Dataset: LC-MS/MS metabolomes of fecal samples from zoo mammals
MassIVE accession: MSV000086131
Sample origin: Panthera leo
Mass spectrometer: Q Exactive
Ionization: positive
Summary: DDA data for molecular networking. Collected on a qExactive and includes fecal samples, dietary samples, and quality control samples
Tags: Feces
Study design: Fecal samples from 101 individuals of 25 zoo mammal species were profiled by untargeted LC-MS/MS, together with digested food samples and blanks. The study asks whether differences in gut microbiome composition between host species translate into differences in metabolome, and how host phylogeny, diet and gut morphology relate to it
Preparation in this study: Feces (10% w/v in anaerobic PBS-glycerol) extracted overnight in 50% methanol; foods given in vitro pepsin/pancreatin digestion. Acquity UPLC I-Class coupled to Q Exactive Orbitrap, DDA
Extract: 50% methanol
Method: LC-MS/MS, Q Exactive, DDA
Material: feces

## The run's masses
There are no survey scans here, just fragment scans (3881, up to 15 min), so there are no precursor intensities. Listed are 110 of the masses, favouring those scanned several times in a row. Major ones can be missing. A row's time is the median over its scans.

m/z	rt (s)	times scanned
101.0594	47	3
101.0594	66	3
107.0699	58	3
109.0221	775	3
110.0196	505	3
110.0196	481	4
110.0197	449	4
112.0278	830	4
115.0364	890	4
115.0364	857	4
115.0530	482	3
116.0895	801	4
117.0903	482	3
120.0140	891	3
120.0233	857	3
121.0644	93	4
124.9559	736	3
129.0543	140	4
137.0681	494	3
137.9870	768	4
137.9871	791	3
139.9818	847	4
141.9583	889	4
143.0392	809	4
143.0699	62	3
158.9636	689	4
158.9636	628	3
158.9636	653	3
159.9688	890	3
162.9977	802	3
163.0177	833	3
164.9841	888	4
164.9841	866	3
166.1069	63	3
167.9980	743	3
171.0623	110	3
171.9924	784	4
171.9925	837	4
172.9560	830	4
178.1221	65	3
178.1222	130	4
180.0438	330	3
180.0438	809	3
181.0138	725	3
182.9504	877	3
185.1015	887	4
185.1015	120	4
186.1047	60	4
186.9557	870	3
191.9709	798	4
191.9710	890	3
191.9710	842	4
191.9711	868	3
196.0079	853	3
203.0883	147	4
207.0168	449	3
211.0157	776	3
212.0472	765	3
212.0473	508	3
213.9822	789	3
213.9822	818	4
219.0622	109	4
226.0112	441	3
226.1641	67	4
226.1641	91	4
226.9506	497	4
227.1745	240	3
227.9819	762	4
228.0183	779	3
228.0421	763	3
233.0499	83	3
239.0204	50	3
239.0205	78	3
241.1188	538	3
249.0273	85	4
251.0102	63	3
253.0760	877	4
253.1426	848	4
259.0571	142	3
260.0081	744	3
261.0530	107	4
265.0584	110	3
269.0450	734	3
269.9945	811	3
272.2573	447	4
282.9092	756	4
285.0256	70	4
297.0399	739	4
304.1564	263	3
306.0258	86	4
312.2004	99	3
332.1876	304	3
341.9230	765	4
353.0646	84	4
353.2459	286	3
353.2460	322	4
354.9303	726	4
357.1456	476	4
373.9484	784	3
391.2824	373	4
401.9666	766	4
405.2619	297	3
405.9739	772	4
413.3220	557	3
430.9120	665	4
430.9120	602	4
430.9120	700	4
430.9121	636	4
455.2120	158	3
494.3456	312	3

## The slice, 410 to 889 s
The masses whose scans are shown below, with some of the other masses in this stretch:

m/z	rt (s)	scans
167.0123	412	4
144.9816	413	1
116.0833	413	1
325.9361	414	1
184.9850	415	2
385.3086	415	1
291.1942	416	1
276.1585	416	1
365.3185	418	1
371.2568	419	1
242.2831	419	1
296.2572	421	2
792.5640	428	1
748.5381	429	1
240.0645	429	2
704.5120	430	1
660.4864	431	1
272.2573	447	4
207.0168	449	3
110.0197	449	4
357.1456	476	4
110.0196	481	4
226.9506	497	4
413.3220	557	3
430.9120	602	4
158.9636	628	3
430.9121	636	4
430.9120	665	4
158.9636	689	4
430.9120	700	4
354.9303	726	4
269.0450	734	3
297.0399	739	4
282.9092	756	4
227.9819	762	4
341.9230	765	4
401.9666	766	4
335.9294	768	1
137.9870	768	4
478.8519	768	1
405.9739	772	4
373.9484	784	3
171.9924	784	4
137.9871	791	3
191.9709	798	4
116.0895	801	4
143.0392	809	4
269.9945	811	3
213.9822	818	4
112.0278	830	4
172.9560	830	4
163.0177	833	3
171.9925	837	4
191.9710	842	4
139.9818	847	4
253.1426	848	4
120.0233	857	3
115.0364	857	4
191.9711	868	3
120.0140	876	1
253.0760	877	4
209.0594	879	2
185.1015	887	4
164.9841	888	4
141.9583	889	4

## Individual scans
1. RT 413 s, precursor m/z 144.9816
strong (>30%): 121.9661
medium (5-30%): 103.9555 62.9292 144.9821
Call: Likely inorganic or metal-containing ion.

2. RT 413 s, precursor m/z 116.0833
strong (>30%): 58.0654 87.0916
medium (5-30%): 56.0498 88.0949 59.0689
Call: By mass alone: 58.0654 C3H8N+, 56.0498 C3H6N+.

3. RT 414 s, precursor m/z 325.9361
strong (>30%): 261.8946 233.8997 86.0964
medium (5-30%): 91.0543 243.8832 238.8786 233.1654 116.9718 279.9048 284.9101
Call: Likely inorganic or metal-containing ion.

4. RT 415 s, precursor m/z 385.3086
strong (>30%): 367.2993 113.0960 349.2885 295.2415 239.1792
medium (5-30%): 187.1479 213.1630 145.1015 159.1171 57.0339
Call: Tentatively CCC(=O)CCC(C)C1CCC2C3C(O)CC4CC(O)CCC4(C)C3CC(O)C12C or a related isomer (C26H44O4, [M+H-2H2O]+).
Candidates for C26H44O4 [M+H-2H2O]+, with the chance of each:
  CCC(=O)CCC(C)C1CCC2C3C(O)CC4CC(O)CCC4(C)C3CC(O)C12C: 0.28
  CC(=O)CCC(C)C1CCC2C3C(O)CC4(C)CC(O)CCC4(C)C3CC(O)C12C: 0.05
  not listed: 0.67
Peak assignments:
  m/z 367.2993 C26H39O+ (loss of H2O)
  m/z 349.2885 C26H37+ (loss of 2 H2O)
  m/z 295.2415 C22H31+ (loss of C4H10O2)
  m/z 239.1792 C18H23+ (loss of C8H18O2)
  m/z 213.1630 C16H21+ (loss of C10H20O2)
  m/z 187.1479 C14H19+ (loss of C12H22O2)
  m/z 159.1171 C12H15+
  m/z 145.1015 C11H13+
  m/z 113.0960 C7H13O+
  m/z 57.0339 C3H5O+

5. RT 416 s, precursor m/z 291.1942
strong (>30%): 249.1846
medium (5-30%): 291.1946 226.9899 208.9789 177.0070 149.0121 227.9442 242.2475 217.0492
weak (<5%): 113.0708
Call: Ion formula C18H27O3+; adduct and structure open. This scan alone may not settle the call.
Peak assignments:
  m/z 291.1946 C18H27O3+ precursor
  m/z 249.1846 C16H25O2+ (loss of C2H2O)

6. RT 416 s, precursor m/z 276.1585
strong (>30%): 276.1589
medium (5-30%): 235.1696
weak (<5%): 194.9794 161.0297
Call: Ion formula C16H22NO3+; adduct and structure open. This scan alone may not settle the call.

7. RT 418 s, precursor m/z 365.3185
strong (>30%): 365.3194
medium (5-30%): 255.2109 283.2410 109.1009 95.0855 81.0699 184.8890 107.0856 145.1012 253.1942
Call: Best ion formula, uncertain: C27H41+.
Peak assignments:
  m/z 365.3194 C27H41+ precursor
  m/z 283.2410 C21H31+ (loss of C6H10)
  m/z 255.2109 C19H27+ (loss of C8H14)
  m/z 253.1942 C19H25+ (loss of C8H16)
  m/z 145.1012 C11H13+
  m/z 109.1009 C8H13+
  m/z 107.0856 C8H11+
  m/z 95.0855 C7H11+
  m/z 81.0699 C6H9+

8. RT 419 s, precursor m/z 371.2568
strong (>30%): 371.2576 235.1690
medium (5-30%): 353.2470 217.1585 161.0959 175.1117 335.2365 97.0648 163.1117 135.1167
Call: Likely 3-oxochola-4,6-dien-24-oate, CC(CCC(=O)O)C1CCC2C3C=CC4=CC(=O)CCC4(C)C3CCC12C (C24H34O3, [M+H]+).
Candidates for C24H34O3 [M+H]+, with the chance of each:
  3-oxochola-4,6-dien-24-oate, CC(CCC(=O)O)C1CCC2C3C=CC4=CC(=O)CCC4(C)C3CCC12C: 0.84
  C=CCC1CC2=CC(=O)CCC2(C)C2CCC3(C)C(CC(=O)O)CCC3C12: 0.03
  not listed: 0.13
Peak assignments:
  m/z 371.2576 C24H35O3+ precursor
  m/z 353.2470 C24H33O2+ (loss of H2O)
  m/z 335.2365 C24H31O+ (loss of 2 H2O)
  m/z 235.1690 C15H23O2+ (loss of C9H12O)
  m/z 217.1585 C15H21O+ (loss of C9H14O2)
  m/z 175.1117 C12H15O+ (loss of C12H20O2)
  m/z 163.1117 C11H15O+
  m/z 161.0959 C11H13O+
  m/z 135.1167 C10H15+
  m/z 97.0648 C6H9O+

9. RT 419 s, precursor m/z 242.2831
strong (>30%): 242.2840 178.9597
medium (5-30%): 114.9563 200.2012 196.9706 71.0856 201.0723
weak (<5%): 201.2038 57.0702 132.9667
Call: Ion formula C16H36N+; adduct and structure open. This scan alone may not settle the call.

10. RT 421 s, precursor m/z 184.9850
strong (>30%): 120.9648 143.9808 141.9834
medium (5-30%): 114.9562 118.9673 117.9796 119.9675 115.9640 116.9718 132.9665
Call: Likely inorganic or metal-containing ion.

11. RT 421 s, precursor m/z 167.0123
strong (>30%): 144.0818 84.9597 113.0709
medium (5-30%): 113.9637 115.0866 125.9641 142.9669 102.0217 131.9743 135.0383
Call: Likely inorganic or metal-containing ion. This scan alone may not settle the call.

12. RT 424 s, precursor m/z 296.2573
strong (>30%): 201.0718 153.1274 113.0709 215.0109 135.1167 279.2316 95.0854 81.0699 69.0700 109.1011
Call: Ion formula C18H34NO2+; adduct and structure open. This scan alone may not settle the call.
Peak assignments:
  m/z 279.2316 C18H31O2+ (loss of NH3)
  m/z 153.1274 C10H17O+ (loss of C8H17NO)
  m/z 135.1167 C10H15+ (loss of C8H19NO2)
  m/z 109.1011 C8H13+ (loss of C10H21NO2)
  m/z 95.0854 C7H11+
  m/z 81.0699 C6H9+
  m/z 69.0700 C5H9+

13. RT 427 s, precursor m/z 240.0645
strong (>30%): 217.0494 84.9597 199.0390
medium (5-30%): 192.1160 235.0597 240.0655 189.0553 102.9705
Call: Reads as calcium adduct ion (CaC8H14N3O3+).

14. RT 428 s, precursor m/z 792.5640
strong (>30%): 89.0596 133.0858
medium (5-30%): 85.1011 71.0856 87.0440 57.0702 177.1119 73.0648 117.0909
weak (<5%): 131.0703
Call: Likely CCCCCCCCCCOCCOCCOCCOCCOCCOCCOCCOCCOCCOCCOCCOCCOCCOCCO or a close isomer (C38H78O15, [M+NH4]+).
Peak assignments:
  m/z 177.1119 C8H17O4+
  m/z 133.0858 C6H13O3+
  m/z 117.0909 C6H13O2+
  m/z 89.0596 C4H9O2+
  m/z 87.0440 C4H7O2+
  m/z 85.1011 C6H13+
  m/z 73.0648 C4H9O+
  m/z 71.0856 C5H11+
  m/z 57.0702 C4H9+

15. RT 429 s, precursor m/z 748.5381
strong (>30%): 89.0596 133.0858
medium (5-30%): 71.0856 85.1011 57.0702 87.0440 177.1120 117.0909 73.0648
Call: Tentatively CCCCCCCCCCOCCOCCOCCOCCOCCOCCOCCOCCOCCOCCOCCOCCOCCO or a related isomer (C36H74O14, [M+NH4]+).
Peak assignments:
  m/z 177.1120 C8H17O4+
  m/z 133.0858 C6H13O3+
  m/z 117.0909 C6H13O2+
  m/z 89.0596 C4H9O2+
  m/z 87.0440 C4H7O2+
  m/z 85.1011 C6H13+
  m/z 73.0648 C4H9O+
  m/z 71.0856 C5H11+
  m/z 57.0702 C4H9+

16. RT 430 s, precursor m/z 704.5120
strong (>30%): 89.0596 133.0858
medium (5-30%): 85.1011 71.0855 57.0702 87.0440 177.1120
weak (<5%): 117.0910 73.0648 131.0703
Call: Tentatively CCCCCCCCCCOCCOCCOCCOCCOCCOCCOCCOCCOCCOCCOCCOCCO or a related isomer (C34H70O13, [M+NH4]+). Likely class: Organooxygen compounds.
Peak assignments:
  m/z 177.1120 C8H17O4+
  m/z 133.0858 C6H13O3+
  m/z 117.0910 C6H13O2+
  m/z 89.0596 C4H9O2+
  m/z 87.0440 C4H7O2+
  m/z 85.1011 C6H13+
  m/z 73.0648 C4H9O+
  m/z 71.0855 C5H11+
  m/z 57.0702 C4H9+

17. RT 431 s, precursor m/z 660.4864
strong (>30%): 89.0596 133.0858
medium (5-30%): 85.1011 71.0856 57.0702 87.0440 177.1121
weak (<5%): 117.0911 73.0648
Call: Tentatively CCCCCCCCCCOCCOCCOCCOCCOCCOCCOCCOCCOCCOCCOCCO or a related isomer (C32H66O12, [M+NH4]+).
Peak assignments:
  m/z 177.1121 C8H17O4+
  m/z 133.0858 C6H13O3+
  m/z 117.0911 C6H13O2+
  m/z 89.0596 C4H9O2+
  m/z 87.0440 C4H7O2+
  m/z 85.1011 C6H13+
  m/z 71.0856 C5H11+
  m/z 57.0702 C4H9+

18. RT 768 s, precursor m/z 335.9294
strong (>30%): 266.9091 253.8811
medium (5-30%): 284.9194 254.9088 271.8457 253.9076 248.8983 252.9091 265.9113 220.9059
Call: Likely inorganic or metal-containing ion.

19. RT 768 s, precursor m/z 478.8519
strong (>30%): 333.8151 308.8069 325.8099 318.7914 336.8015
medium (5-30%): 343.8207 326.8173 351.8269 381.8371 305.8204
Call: Likely inorganic or metal-containing ion.

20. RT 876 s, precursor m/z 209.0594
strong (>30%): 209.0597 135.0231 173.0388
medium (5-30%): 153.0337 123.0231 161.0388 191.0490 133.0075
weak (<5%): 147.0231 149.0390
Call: Candidate ion formulas, none certain: C14H9O2+, score 0.83. Precursor loses H2O to 191.0490, 2 H2O to 173.0388.

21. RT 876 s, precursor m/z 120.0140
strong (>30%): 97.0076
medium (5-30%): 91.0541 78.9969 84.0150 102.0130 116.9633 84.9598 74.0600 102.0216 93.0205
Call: Not annotated.

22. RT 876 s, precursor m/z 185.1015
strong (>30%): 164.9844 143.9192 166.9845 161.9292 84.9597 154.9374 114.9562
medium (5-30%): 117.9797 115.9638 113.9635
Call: Best ion formula, uncertain: C6H17O6+. The call may need more than this one scan. Some main peaks are unassigned, so the spectrum may be mixed.

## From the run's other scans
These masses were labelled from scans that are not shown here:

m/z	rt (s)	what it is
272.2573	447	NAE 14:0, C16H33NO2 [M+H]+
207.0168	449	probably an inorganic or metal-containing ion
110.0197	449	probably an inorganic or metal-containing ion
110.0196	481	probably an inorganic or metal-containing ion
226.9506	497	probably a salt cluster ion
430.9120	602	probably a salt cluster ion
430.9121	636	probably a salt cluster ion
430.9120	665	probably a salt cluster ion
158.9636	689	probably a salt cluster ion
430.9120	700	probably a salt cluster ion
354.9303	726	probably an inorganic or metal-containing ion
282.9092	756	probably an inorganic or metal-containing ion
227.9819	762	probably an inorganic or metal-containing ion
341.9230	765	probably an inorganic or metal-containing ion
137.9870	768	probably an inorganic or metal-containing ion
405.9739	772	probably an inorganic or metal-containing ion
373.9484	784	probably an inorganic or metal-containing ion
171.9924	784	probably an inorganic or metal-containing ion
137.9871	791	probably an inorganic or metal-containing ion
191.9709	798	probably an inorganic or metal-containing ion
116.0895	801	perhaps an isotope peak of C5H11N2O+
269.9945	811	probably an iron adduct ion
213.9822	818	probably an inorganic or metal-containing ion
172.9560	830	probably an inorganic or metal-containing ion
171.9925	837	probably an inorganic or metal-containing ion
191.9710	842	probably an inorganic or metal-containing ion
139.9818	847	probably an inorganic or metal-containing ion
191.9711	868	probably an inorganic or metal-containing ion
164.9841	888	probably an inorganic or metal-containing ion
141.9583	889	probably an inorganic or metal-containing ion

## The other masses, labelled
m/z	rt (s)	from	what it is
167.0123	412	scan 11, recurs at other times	probably an inorganic or metal-containing ion (perhaps background, or a peak's tail)
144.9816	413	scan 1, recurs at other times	probably an inorganic or metal-containing ion (perhaps background, or a peak's tail)
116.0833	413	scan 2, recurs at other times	unknown (perhaps background, or a peak's tail)
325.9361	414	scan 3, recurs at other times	probably an inorganic or metal-containing ion (perhaps background, or a peak's tail)
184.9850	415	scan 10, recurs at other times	probably an inorganic or metal-containing ion (perhaps background, or a peak's tail)
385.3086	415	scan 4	tentatively CCC(=O)CCC(C)C1CCC2C3C(O)CC4CC(O)CCC4(C)C3CC(O)C12C or an isomer, C26H44O4 [M+H-2H2O]+
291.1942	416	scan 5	probably C18H27O3+
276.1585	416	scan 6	probably C16H22NO3+
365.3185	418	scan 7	tentatively C27H41+
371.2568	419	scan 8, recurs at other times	likely 3-oxochola-4,6-dien-24-oate, C24H34O3 [M+H]+ (perhaps background, or a peak's tail)
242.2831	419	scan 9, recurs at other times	probably C16H36N+ (perhaps background, or a peak's tail)
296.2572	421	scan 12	probably C18H34NO2+
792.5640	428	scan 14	likely CCCCCCCCCCOCCOCCOCCOCCOCCOCCOCCOCCOCCOCCOCCOCCOCCOCCO or an isomer, C38H78O15 [M+NH4]+, usually a lab contaminant
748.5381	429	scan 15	tentatively CCCCCCCCCCOCCOCCOCCOCCOCCOCCOCCOCCOCCOCCOCCOCCOCCO or an isomer, C36H74O14 [M+NH4]+, usually a lab contaminant
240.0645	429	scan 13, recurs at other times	probably a calcium adduct ion (perhaps background, or a peak's tail)
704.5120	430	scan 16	tentatively CCCCCCCCCCOCCOCCOCCOCCOCCOCCOCCOCCOCCOCCOCCOCCO or an isomer, C34H70O13 [M+NH4]+, usually a lab contaminant
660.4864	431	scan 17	tentatively CCCCCCCCCCOCCOCCOCCOCCOCCOCCOCCOCCOCCOCCOCCO or an isomer, C32H66O12 [M+NH4]+, usually a lab contaminant
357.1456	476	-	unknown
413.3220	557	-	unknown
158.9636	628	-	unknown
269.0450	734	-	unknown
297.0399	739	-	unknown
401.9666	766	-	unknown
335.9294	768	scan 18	probably an inorganic or metal-containing ion
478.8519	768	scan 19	probably an inorganic or metal-containing ion
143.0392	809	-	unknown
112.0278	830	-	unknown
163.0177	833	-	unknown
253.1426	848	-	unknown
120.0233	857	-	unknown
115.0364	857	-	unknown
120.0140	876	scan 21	unknown
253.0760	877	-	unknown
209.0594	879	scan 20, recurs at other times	unknown (perhaps background, or a peak's tail)
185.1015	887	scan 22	tentatively C6H17O6+ (the spectrum may be mixed)